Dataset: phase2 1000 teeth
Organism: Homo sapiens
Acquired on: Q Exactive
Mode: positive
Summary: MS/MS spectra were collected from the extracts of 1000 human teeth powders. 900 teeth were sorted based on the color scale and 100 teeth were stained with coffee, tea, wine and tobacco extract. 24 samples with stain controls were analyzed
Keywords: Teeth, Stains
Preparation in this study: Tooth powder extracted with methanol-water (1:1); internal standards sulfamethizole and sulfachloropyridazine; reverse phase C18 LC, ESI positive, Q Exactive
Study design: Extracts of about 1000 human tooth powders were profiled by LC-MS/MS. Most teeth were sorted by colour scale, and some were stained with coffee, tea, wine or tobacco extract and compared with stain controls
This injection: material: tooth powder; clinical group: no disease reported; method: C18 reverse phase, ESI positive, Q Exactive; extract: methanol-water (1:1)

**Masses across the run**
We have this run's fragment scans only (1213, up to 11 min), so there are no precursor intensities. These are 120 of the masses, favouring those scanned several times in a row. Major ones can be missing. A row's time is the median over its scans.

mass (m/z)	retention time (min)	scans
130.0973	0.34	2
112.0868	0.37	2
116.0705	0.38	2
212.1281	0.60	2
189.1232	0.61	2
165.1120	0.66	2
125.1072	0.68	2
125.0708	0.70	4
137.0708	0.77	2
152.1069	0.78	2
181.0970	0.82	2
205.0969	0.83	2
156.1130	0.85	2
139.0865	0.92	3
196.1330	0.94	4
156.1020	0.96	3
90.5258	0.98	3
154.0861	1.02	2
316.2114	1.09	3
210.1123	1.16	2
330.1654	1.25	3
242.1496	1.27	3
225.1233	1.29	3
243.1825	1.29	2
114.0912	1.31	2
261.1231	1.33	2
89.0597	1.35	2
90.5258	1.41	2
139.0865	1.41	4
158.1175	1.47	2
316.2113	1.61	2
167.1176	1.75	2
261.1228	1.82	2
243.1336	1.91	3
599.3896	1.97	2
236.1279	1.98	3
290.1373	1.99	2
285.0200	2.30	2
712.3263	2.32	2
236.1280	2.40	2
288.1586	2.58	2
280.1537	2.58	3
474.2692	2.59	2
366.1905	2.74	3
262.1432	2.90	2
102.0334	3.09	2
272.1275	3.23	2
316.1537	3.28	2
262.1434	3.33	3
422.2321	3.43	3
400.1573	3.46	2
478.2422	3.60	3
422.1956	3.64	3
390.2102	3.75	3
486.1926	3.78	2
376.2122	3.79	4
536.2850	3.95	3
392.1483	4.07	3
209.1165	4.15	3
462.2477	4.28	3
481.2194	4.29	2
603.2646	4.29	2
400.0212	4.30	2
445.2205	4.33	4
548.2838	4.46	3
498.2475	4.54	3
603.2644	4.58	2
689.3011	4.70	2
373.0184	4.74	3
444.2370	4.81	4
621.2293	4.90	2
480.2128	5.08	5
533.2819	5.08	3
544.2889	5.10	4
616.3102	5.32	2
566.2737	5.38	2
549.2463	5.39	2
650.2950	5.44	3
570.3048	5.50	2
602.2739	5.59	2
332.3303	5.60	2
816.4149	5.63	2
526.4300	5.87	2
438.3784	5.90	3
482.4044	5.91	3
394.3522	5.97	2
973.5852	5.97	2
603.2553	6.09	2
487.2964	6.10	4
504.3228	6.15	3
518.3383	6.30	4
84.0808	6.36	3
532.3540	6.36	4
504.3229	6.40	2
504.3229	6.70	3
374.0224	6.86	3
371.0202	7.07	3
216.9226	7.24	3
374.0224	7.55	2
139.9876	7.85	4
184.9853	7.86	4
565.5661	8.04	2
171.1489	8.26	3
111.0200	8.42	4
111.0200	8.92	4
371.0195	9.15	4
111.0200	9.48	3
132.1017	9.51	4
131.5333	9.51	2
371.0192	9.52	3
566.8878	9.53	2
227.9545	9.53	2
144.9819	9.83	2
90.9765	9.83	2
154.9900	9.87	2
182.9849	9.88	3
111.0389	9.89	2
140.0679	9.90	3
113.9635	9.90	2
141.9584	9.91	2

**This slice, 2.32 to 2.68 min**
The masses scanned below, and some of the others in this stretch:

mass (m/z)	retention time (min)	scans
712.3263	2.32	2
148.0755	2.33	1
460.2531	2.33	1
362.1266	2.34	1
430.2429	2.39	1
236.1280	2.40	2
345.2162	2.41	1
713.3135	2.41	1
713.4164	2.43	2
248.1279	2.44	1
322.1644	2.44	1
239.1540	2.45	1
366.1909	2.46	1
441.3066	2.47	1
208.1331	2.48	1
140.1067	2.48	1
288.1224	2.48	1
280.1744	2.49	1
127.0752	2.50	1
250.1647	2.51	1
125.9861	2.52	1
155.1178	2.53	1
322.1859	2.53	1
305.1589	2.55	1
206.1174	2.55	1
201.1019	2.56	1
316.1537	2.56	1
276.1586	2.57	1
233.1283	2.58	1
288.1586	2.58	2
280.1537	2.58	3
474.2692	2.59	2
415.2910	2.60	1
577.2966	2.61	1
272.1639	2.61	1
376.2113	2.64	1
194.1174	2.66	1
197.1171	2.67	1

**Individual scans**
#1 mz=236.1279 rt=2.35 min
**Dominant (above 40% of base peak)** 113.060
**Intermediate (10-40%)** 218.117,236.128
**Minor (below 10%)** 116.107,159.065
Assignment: Likely formula C13H17NO3 ([M+H]+, ion C13H18NO3+).
Peak assignments:
m/z 113.060 C6H9O2+ loss of C7H9NO
m/z 116.107 C6H14NO+ loss of C7H4O2
m/z 218.117 C13H16NO2+ loss of H2O
m/z 236.128 precursor

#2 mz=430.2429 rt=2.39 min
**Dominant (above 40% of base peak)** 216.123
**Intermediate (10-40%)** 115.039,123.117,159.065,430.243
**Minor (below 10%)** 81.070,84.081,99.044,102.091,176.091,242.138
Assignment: Likely COC(=O)CCC(=O)OCCN1C(C)(C)CC(OC(=O)CCC(=O)OC)CC1(C)C (C21H35NO8, [M+H]+).
Peak assignments:
m/z 81.070 C6H9+
m/z 84.081 C5H10N+ tetrahydropyridinium (piperidine type)
m/z 99.044 C5H7O2+
m/z 102.091 C5H12NO+
m/z 115.039 C5H7O3+ from *C(=O)CCC(=O)OC
m/z 123.117 C9H15+
m/z 159.065 C7H11O4+ from *CCOC(=O)CCC(=O)OC
m/z 176.091 C7H14NO4+
m/z 216.123 C10H18NO4+
m/z 242.138 C12H20NO4+ loss of C9H16O4
m/z 430.243 precursor
Candidates for C21H35NO8 [M+H]+, with the chance of each:
COC(=O)CCC(=O)OCCN1C(C)(C)CC(OC(=O)CCC(=O)OC)CC1(C)C: 78%
other: 22%

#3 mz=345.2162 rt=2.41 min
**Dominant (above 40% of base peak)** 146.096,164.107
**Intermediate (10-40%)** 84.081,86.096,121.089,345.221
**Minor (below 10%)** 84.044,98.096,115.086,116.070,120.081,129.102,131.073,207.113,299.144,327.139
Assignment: Best ion formula, uncertain: C20H29N2O3+.
Peak assignments:
m/z 84.044 C4H6NO+
m/z 84.081 C5H10N+
m/z 86.096 C5H12N+
m/z 98.096 C6H12N+
m/z 115.086 C5H11N2O+
m/z 116.070 C5H10NO2+
m/z 120.081 C8H10N+
m/z 121.089 C8H11N+•
m/z 129.102 C6H13N2O+
m/z 146.096 C10H12N+ loss of C10H17NO3
m/z 164.107 C10H14NO+ loss of C10H15NO2
m/z 207.113 C11H15N2O2+ loss of C9H14O
m/z 345.221 precursor

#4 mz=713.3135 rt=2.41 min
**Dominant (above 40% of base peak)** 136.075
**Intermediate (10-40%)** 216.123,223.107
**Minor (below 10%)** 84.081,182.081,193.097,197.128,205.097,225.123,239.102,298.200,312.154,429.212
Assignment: Likely formula C34H44N6O11 ([M+H]+, ion C34H45N6O11+).
Peak assignments:
m/z 84.081 C5H10N+
m/z 136.075 C8H10NO+
m/z 182.081 C9H12NO3+
m/z 193.097 C10H13N2O2+
m/z 197.128 C10H17N2O2+
m/z 205.097 C11H13N2O2+
m/z 216.123 C10H18NO4+
m/z 223.107 C11H15N2O3+
m/z 225.123 C11H17N2O3+
m/z 239.102 C11H15N2O4+
m/z 298.200 C16H28NO4+
m/z 312.154 C14H22N3O5+
Candidates for C34H44N6O11 [M+H]+, with the chance of each:
CC(C)CC(NC(=O)C1CCC(=O)N1)C(=O)NC(CO)C(=O)NC(Cc1ccc(O)cc1)C(=O)NCC(=O)NC(Cc1ccc(O)cc1)C(=O)O (in silico): 14%
CCC(C)C(NC(=O)C1CCC(=O)N1)C(=O)NC(CO)C(=O)NC(Cc1ccc(O)cc1)C(=O)NCC(=O)NC(Cc1ccc(O)cc1)C(=O)O (in silico): 4%
other: 82%

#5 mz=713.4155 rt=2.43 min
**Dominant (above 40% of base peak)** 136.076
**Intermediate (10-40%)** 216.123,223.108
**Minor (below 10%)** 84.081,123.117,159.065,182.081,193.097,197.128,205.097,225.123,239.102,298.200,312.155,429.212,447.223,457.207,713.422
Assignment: Fragments with one fitting formula: 123.117 C9H15+, 84.081 C5H10N+. No confident formula. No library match.

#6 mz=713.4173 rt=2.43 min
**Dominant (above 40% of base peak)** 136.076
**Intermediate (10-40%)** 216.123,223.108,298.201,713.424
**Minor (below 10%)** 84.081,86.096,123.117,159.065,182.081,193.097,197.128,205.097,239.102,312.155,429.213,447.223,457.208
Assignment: Fragments with one fitting formula: 136.076 C8H10NO+, 123.117 C9H15+, 84.081 C5H10N+. Commonly read as 136.076 (tyrosine immonium), though other structures fit. No confident formula. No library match.

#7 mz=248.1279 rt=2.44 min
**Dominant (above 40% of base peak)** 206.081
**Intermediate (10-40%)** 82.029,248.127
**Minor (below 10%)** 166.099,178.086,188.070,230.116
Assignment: Likely formula C14H17NO3 ([M+H]+, ion C14H18NO3+).
Peak assignments:
m/z 82.029 C4H4NO+ loss of C10H14O2
m/z 178.086 C10H12NO2+ loss of C4H6O
m/z 188.070 C11H10NO2+ loss of C3H8O
m/z 206.081 C11H12NO3+ loss of C3H6
m/z 248.127 precursor

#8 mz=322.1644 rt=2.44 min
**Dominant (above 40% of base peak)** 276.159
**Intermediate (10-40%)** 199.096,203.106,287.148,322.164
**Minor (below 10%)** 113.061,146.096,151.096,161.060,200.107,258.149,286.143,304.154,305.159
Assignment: Likely formula C17H23NO5 ([M+H]+, ion C17H24NO5+).
Peak assignments:
m/z 146.096 C10H12N+ loss of C7H12O5
m/z 151.096 C6H15O4+ loss of C11H9NO
m/z 161.060 C10H9O2+ loss of C7H15NO3
m/z 199.096 C10H15O4+ loss of C7H9NO
m/z 200.107 C13H14NO+ loss of C4H10O4
m/z 203.106 C13H15O2+ loss of C4H9NO3
m/z 258.149 C16H20NO2+ loss of CH2O2 + H2O
m/z 276.159 C16H22NO3+ loss of CH2O2
m/z 286.143 C17H20NO3+ loss of 2 H2O
m/z 304.154 C17H22NO4+ loss of H2O
m/z 322.164 precursor

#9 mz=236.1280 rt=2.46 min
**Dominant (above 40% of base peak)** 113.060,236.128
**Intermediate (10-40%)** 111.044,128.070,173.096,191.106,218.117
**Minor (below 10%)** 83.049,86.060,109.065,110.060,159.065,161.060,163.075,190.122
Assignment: Ion formula C13H18NO3+; adduct and structure open.
Peak assignments:
m/z 83.049 C5H7O+ loss of C8H11NO2
m/z 86.060 C4H8NO+ loss of C9H10O2
m/z 109.065 C7H9O+ loss of C6H9NO2
m/z 110.060 C6H8NO+ loss of C7H10O2
m/z 111.044 C6H7O2+ loss of C7H11NO
m/z 113.060 C6H9O2+ loss of C7H9NO
m/z 128.070 C6H10NO2+ loss of C7H8O
m/z 161.060 C10H9O2+ loss of C3H9NO
m/z 163.075 C10H11O2+ loss of C3H7NO
m/z 173.096 C12H13O+ loss of CH5NO2
m/z 190.122 C12H16NO+ loss of CH2O2
m/z 191.106 C12H15O2+ loss of CH3NO
m/z 218.117 C13H16NO2+ loss of H2O
m/z 236.128 precursor

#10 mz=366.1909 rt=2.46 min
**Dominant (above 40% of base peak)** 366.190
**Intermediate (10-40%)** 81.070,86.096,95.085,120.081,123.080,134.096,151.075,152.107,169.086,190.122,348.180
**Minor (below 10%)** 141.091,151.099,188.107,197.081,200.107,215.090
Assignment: Likely formula C19H27NO6 ([M+H]+, ion C19H28NO6+).
Peak assignments:
m/z 81.070 C6H9+
m/z 86.096 C5H12N+
m/z 95.085 C7H11+
m/z 120.081 C8H10N+
m/z 123.080 C8H11O+
m/z 134.096 C9H12N+
m/z 141.091 C8H13O2+
m/z 151.075 C9H11O2+
m/z 151.099 C9H13NO+•
m/z 152.107 C9H14NO+
m/z 169.086 C9H13O3+ loss of C10H15NO3
m/z 188.107 C12H14NO+ loss of C7H14O5
m/z 190.122 C12H16NO+ loss of C7H12O5
m/z 197.081 C10H13O4+ loss of C9H15NO2
m/z 200.107 C13H14NO+ loss of C6H14O5
m/z 215.090 C10H15O5+ loss of C9H13NO
m/z 348.180 C19H26NO5+ loss of H2O
m/z 366.190 precursor

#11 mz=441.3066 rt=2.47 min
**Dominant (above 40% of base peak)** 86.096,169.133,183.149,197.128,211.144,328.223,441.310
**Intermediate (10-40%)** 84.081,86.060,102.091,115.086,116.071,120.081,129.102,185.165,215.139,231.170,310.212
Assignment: Likely formula C22H40N4O5 ([M+H]+, ion C22H41N4O5+).
Peak assignments:
m/z 84.081 C5H10N+
m/z 86.060 C4H8NO+
m/z 86.096 C5H12N+
m/z 102.091 C5H12NO+
m/z 115.086 C5H11N2O+
m/z 116.071 C5H10NO2+
m/z 120.081 C8H10N+
m/z 129.102 C6H13N2O+
m/z 169.133 C9H17N2O+
m/z 183.149 C10H19N2O+
m/z 185.165 C10H21N2O+
m/z 197.128 C10H17N2O2+
m/z 211.144 C11H19N2O2+
m/z 215.139 C10H19N2O3+
m/z 231.170 C11H23N2O3+
m/z 310.212 C16H28N3O3+ loss of C6H13NO2
m/z 328.223 C16H30N3O4+ loss of C6H11NO
m/z 441.310 precursor

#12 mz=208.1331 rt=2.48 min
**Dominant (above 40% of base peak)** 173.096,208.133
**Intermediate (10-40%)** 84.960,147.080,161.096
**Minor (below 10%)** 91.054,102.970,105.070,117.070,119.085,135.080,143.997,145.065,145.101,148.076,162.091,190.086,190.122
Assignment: Likely formula C12H14O2 ([M+NH4]+, ion C12H18NO2+).
Peak assignments:
m/z 91.054 C7H7+ loss of C5H11NO2
m/z 105.070 C8H9+ loss of C4H9NO2
m/z 117.070 C9H9+ loss of C3H9NO2
m/z 119.085 C9H11+ loss of C3H7NO2
m/z 135.080 C9H11O+ loss of C3H7NO
m/z 145.065 C10H9O+
m/z 145.101 C11H13+ loss of CH5NO2
m/z 147.080 C10H11O+ loss of C2H7NO
m/z 161.096 C11H13O+ loss of CH5NO
m/z 162.091 C10H12NO+ loss of C2H6O
m/z 173.096 C12H13O+ loss of H2O + NH3
m/z 190.122 C12H16NO+ loss of H2O
m/z 208.133 precursor

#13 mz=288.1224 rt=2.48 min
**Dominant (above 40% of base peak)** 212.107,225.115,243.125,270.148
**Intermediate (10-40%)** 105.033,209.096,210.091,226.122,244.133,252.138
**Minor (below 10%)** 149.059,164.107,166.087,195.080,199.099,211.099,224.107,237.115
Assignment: Ion formula C16H18NO4+; adduct and structure open.
Peak assignments:
m/z 105.033 C7H5O+ loss of C9H13NO3
m/z 149.059 C9H9O2+ loss of C7H9NO2
m/z 164.107 C10H14NO+ loss of C6H4O3
m/z 166.087 C9H12NO2+ loss of C7H6O2
m/z 195.080 C14H11O+ loss of C2H7NO3
m/z 209.096 C15H13O+ loss of CH5NO3
m/z 210.091 C14H12NO+ loss of C2H6O3
m/z 212.107 C14H14NO+ loss of C2H4O3
m/z 224.107 C15H14NO+ loss of CH2O2 + H2O
m/z 225.115 C15H15NO+•
m/z 226.122 C15H16NO+ loss of CH2O3
m/z 243.125 C15H17NO2+•
m/z 244.133 C15H18NO2+ loss of CO2

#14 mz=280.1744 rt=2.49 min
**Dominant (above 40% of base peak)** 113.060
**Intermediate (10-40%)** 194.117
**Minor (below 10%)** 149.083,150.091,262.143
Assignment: Best ion formula, uncertain: C12H26NO6+.
Peak assignments:
m/z 113.060 C6H9O2+
m/z 150.091 C9H12NO+
m/z 194.117 C11H16NO2+

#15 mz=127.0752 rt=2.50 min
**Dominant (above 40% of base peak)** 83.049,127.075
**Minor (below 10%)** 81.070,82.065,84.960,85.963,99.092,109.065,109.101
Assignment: Best ion formula, uncertain: C7H11O2+.
Peak assignments:
m/z 81.070 C6H9+ loss of CH2O2
m/z 83.049 C5H7O+ loss of C2H4O
m/z 109.065 C7H9O+ loss of H2O
m/z 127.075 precursor

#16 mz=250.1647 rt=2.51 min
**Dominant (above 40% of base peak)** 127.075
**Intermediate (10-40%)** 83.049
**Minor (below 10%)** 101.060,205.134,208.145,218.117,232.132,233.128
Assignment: Likely formula C11H20O5 ([M+NH4]+, ion C11H24NO5+).
Peak assignments:
m/z 83.049 C5H7O+
m/z 101.060 C5H9O2+ loss of C6H15NO3
m/z 127.075 C7H11O2+
Candidates for C11H20O5 [M+NH4]+, with the chance of each:
2-[2-(2-hydroxyethoxy)ethoxy]ethyl 3-methylbut-2-enoate, CC(C)=CC(=O)OCCOCCOCCO: 18%
2-[2-(2-hydroxyethoxy)ethoxy]ethyl 2-methylbut-2-enoate, CC=C(C)C(=O)OCCOCCOCCO: 11%
other: 71%

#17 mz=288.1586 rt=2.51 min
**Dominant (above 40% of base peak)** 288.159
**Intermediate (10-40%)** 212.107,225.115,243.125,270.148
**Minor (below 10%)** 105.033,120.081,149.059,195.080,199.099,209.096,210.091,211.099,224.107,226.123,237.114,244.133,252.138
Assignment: Likely formula C17H21NO3 ([M+H]+, ion C17H22NO3+).
Peak assignments:
m/z 105.033 C7H5O+ loss of C10H17NO2
m/z 120.081 C8H10N+ loss of C9H12O3
m/z 149.059 C9H9O2+ loss of C8H13NO
m/z 195.080 C14H11O+
m/z 209.096 C15H13O+
m/z 210.091 C14H12NO+
m/z 212.107 C14H14NO+ loss of C3H8O2
m/z 224.107 C15H14NO+
m/z 225.115 C15H15NO+•
m/z 226.123 C15H16NO+ loss of C2H6O2
m/z 243.125 C15H17NO2+•
m/z 244.133 C15H18NO2+ loss of C2H4O
m/z 252.138 C17H18NO+ loss of 2 H2O
m/z 270.148 C17H20NO2+ loss of H2O
m/z 288.159 precursor

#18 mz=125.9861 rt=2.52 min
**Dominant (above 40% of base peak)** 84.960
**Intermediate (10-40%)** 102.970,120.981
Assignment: Probably not a sample metabolite as such: calcium adduct ion, CaC3H4NO2+.

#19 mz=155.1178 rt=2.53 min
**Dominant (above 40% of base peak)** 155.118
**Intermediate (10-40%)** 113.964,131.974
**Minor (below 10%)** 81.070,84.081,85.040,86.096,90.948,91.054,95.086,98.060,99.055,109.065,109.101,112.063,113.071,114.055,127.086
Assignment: Best ion formula, uncertain: C8H15N2O+. This ion alone may not settle the call.

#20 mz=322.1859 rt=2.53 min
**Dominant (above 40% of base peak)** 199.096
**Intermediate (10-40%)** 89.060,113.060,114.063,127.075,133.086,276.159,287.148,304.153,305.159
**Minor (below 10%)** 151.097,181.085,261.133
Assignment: Likely formula C14H24O7 ([M+NH4]+, ion C14H28NO7+).

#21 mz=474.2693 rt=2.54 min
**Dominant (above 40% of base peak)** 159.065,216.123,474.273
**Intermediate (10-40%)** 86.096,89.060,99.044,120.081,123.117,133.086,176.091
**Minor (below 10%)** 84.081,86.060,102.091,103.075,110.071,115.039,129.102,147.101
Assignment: Fragments with one fitting formula: 123.117 C9H15+, 120.081 C8H10N+, 115.039 C5H7O3+, 102.091 C5H12NO+, 99.044 C5H7O2+, 89.060 C4H9O2+, 86.096 C5H12N+, 86.060 C4H8NO+, 84.081 C5H10N+. Commonly read as 120.081 (phenylalanine immonium), 89.060 (polyethylene glycol unit), 86.096 (leucine or isoleucine immonium), though other structures fit. No confident formula. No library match.

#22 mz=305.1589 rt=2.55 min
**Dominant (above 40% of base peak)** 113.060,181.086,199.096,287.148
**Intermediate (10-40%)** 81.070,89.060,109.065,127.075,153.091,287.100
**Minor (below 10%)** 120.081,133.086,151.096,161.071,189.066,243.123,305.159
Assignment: Elutes with scan 20, and the two masses fit one molecule, C14H24O7, as [M+NH4]+ there and [M+H]+ here. That would make the ion C14H25O7+.
Peak assignments:
m/z 81.070 C6H9+
m/z 89.060 C4H9O2+
m/z 109.065 C7H9O+ loss of C7H16O6
m/z 113.060 C6H9O2+ loss of C8H16O5
m/z 127.075 C7H11O2+ loss of C7H14O5
m/z 133.086 C6H13O3+ loss of C8H12O4
m/z 151.096 C6H15O4+ loss of C8H10O3
m/z 153.091 C9H13O2+ loss of C5H12O5
m/z 199.096 C10H15O4+ loss of C4H10O3
m/z 243.123 C12H19O5+ loss of C2H6O2
m/z 287.148 C14H23O6+ loss of H2O
m/z 305.159 precursor

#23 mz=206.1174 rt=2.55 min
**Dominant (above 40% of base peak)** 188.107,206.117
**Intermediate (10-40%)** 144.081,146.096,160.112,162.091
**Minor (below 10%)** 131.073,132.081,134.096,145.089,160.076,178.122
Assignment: Ion formula C12H16NO2+; adduct and structure open.
Peak assignments:
m/z 132.081 C9H10N+ loss of C3H6O2
m/z 134.096 C9H12N+ loss of C3H4O2
m/z 144.081 C10H10N+ loss of C2H6O2
m/z 146.096 C10H12N+ loss of C2H4O2
m/z 160.076 C10H10NO+ loss of C2H6O
m/z 160.112 C11H14N+ loss of CH2O2
m/z 162.091 C10H12NO+ loss of C2H4O
m/z 178.122 C11H16NO+ loss of CO
m/z 188.107 C12H14NO+ loss of H2O
m/z 206.117 precursor

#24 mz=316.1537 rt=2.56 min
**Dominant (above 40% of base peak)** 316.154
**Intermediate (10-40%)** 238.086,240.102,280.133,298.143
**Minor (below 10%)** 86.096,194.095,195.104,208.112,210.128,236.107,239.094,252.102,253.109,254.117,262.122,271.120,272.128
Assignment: Likely formula C18H21NO4 ([M+H]+, ion C18H22NO4+).
Peak assignments:
m/z 86.096 C5H12N+
m/z 194.095 C14H12N+ loss of C4H10O4
m/z 208.112 C15H14N+ loss of C3H8O4
m/z 210.128 C15H16N+ loss of C3H6O4
m/z 236.107 C16H14NO+
m/z 238.086 C15H12NO2+
m/z 240.102 C15H14NO2+ loss of C3H8O2
m/z 252.102 C16H14NO2+
m/z 253.109 C16H15NO2+•
m/z 254.117 C16H16NO2+ loss of C2H6O2
m/z 262.122 C18H16NO+ loss of 3 H2O
m/z 271.120 C16H17NO3+•
m/z 272.128 C16H18NO3+ loss of C2H4O
m/z 280.133 C18H18NO2+ loss of 2 H2O
m/z 298.143 C18H20NO3+ loss of H2O
m/z 316.154 precursor

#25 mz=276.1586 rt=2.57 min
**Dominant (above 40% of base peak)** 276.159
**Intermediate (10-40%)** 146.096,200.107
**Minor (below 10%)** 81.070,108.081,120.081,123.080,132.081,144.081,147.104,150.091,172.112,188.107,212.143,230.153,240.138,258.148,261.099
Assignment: Ion formula C16H22NO3+; adduct and structure open.
Peak assignments:
m/z 81.070 C6H9+ loss of C10H13NO3
m/z 108.081 C7H10N+ loss of C9H12O3
m/z 120.081 C8H10N+ loss of C8H12O3
m/z 123.080 C8H11O+ loss of C8H11NO2
m/z 132.081 C9H10N+ loss of C7H12O3
m/z 144.081 C10H10N+ loss of C6H12O3
m/z 146.096 C10H12N+ loss of C6H10O3
m/z 150.091 C9H12NO+ loss of C7H10O2
m/z 172.112 C12H14N+ loss of C4H8O3
m/z 188.107 C12H14NO+ loss of C4H8O2
m/z 200.107 C13H14NO+ loss of C3H8O2
m/z 212.143 C15H18N+ loss of CH2O2 + H2O
m/z 230.153 C15H20NO+ loss of CH2O2
m/z 240.138 C16H18NO+ loss of 2 H2O
m/z 258.148 C16H20NO2+ loss of H2O
m/z 276.159 precursor

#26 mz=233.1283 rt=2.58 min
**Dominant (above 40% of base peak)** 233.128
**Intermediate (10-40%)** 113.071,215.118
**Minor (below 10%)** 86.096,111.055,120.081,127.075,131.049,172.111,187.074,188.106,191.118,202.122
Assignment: Ion formula C13H17N2O2+; adduct and structure open.
Peak assignments:
m/z 86.096 C5H12N+ loss of C8H5NO2
m/z 111.055 C5H7N2O+ loss of C8H10O
m/z 113.071 C5H9N2O+ loss of C8H8O
m/z 120.081 C8H10N+ loss of C5H7NO2
m/z 127.075 C7H11O2+ loss of C6H6N2
m/z 131.049 C9H7O+ loss of C4H10N2O
m/z 172.111 C12H14N+ loss of CH3NO2
m/z 188.106 C12H14NO+ loss of CH3NO
m/z 191.118 C11H15N2O+ loss of C2H2O
m/z 215.118 C13H15N2O+ loss of H2O
m/z 233.128 precursor

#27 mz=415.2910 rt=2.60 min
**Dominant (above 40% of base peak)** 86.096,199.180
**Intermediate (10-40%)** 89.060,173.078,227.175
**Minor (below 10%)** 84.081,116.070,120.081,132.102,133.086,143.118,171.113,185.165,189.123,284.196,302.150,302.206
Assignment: Likely formula C20H38N4O5 ([M+H]+, ion C20H39N4O5+). Class: Polypeptides.
Peak assignments:
m/z 84.081 C5H10N+
m/z 86.096 C5H12N+
m/z 116.070 C5H10NO2+
m/z 120.081 C8H10N+
m/z 132.102 C6H14NO2+
m/z 143.118 C7H15N2O+
m/z 171.113 C8H15N2O2+
m/z 185.165 C10H21N2O+
m/z 189.123 C8H17N2O3+
m/z 199.180 C11H23N2O+
m/z 227.175 C12H23N2O2+ loss of C8H16N2O3
m/z 284.196 C14H26N3O3+ loss of C6H13NO2
m/z 302.206 C14H28N3O4+ loss of C6H11NO

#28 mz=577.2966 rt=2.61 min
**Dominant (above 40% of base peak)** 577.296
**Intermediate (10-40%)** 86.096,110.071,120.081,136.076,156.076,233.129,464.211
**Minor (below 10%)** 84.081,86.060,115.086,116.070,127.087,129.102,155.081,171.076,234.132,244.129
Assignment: Best ion formula, uncertain: C25H42N6NaO8+. This ion alone may not settle the call.
Peak assignments:
m/z 84.081 C5H10N+
m/z 86.060 C4H8NO+
m/z 86.096 C5H12N+
m/z 110.071 C5H8N3+
m/z 115.086 C5H11N2O+
m/z 116.070 C5H10NO2+
m/z 120.081 C8H10N+
m/z 127.087 C6H11N2O+
m/z 129.102 C6H13N2O+
m/z 136.076 C8H10NO+
m/z 155.081 C7H11N2O2+
m/z 156.076 C6H10N3O2+
m/z 171.076 C7H11N2O3+
m/z 577.296 precursor

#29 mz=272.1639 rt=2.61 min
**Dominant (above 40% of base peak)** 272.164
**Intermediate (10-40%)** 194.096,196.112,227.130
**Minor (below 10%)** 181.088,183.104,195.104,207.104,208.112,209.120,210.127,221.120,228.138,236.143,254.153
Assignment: Likely formula C17H21NO2 ([M+H]+, ion C17H22NO2+).
Peak assignments:
m/z 194.096 C14H12N+
m/z 196.112 C14H14N+ loss of C3H8O2
m/z 208.112 C15H14N+
m/z 209.120 C15H15N+•
m/z 210.127 C15H16N+ loss of C2H6O2
m/z 227.130 C15H17NO+•
m/z 228.138 C15H18NO+ loss of C2H4O
m/z 236.143 C17H18N+ loss of 2 H2O
m/z 254.153 C17H20NO+ loss of H2O
m/z 272.164 precursor

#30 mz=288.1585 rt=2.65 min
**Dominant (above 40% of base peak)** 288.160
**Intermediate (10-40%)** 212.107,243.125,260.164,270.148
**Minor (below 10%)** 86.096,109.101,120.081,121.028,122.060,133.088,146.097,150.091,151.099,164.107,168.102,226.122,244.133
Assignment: Ion formula C17H22NO3+; adduct and structure open.
Peak assignments:
m/z 86.096 C5H12N+
m/z 109.101 C8H13+ loss of C9H9NO3
m/z 120.081 C8H10N+ loss of C9H12O3
m/z 121.028 C7H5O2+ loss of C10H17NO
m/z 122.060 C7H8NO+ loss of C10H14O2
m/z 146.097 C10H12N+ loss of C7H10O3
m/z 150.091 C9H12NO+ loss of C8H10O2
m/z 151.099 C9H13NO+•
m/z 164.107 C10H14NO+ loss of C7H8O2
m/z 168.102 C9H14NO2+ loss of C8H8O
m/z 212.107 C14H14NO+ loss of C3H8O2
m/z 226.122 C15H16NO+ loss of C2H6O2
m/z 243.125 C15H17NO2+•
m/z 244.133 C15H18NO2+ loss of C2H4O
m/z 260.164 C16H22NO2+ loss of CO
m/z 270.148 C17H20NO2+ loss of H2O
m/z 288.160 precursor

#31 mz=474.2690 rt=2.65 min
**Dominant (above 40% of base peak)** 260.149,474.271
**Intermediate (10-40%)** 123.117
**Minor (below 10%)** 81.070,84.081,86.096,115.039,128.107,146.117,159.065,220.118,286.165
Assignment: Likely formula C23H39NO9 ([M+H]+, ion C23H40NO9+).
Peak assignments:
m/z 81.070 C6H9+
m/z 84.081 C5H10N+
m/z 86.096 C5H12N+
m/z 115.039 C5H7O3+
m/z 123.117 C9H15+
m/z 128.107 C7H14NO+
m/z 146.117 C7H16NO2+
m/z 159.065 C7H11O4+
m/z 220.118 C9H18NO5+
m/z 260.149 C12H22NO5+
m/z 286.165 C14H24NO5+ loss of C9H16O4
m/z 474.271 precursor
Candidates for C23H39NO9 [M+H]+, with the chance of each:
COC(=O)CCC(=O)OCCOCCN1C(C)(C)CC(OC(=O)CCC(=O)OC)CC1(C)C (in silico): 22%
other: 78%

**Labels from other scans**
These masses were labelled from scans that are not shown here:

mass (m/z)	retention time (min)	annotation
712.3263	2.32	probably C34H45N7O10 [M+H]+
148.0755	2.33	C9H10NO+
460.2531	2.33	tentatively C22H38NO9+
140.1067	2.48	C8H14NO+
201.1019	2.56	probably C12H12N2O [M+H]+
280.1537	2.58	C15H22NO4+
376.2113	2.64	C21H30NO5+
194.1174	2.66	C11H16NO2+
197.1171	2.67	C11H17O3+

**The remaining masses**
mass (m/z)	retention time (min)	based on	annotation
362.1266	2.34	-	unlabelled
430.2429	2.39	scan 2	likely COC(=O)CCC(=O)OCCN1C(C)(C)CC(OC(=O)CCC(=O)OC)CC1(C)C, C21H35NO8 [M+H]+, usually a lab contaminant
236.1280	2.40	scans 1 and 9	probably C13H17NO3 [M+H]+
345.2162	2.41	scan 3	tentatively C20H29N2O3+
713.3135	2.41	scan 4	probably C34H44N6O11 [M+H]+
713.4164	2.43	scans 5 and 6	unlabelled
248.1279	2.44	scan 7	probably C14H17NO3 [M+H]+
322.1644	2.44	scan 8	probably C17H23NO5 [M+H]+
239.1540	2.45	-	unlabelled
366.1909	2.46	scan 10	probably C19H27NO6 [M+H]+
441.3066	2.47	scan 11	probably C22H40N4O5 [M+H]+
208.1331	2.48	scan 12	probably C12H14O2 [M+NH4]+
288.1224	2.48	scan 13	C16H18NO4+
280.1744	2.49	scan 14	tentatively C12H26NO6+
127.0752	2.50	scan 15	tentatively C7H11O2+
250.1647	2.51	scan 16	probably C11H20O5 [M+NH4]+
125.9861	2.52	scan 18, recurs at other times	probably a calcium adduct ion (perhaps background, or a peak's tail)
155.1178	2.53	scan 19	tentatively C8H15N2O+
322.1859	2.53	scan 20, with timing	probably [M+NH4]+ of the molecule that gives 305.1589 (C14H24O7)
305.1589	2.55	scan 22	probably C14H24O7 [M+H]+
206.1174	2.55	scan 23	C12H16NO2+
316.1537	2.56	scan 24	probably C18H21NO4 [M+H]+
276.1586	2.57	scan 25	C16H22NO3+
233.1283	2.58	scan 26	C13H17N2O2+
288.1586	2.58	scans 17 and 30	probably C17H21NO3 [M+H]+
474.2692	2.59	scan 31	probably C23H39NO9 [M+H]+
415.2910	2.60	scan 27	probably C20H38N4O5 [M+H]+
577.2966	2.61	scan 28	tentatively C25H42N6NaO8+
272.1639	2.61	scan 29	probably C17H21NO2 [M+H]+

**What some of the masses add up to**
- At 2.55 min, 2 masses probably come from one molecule, C14H24O7: 305.1589 [M+H]+ and 322.1859 [M+NH4]+.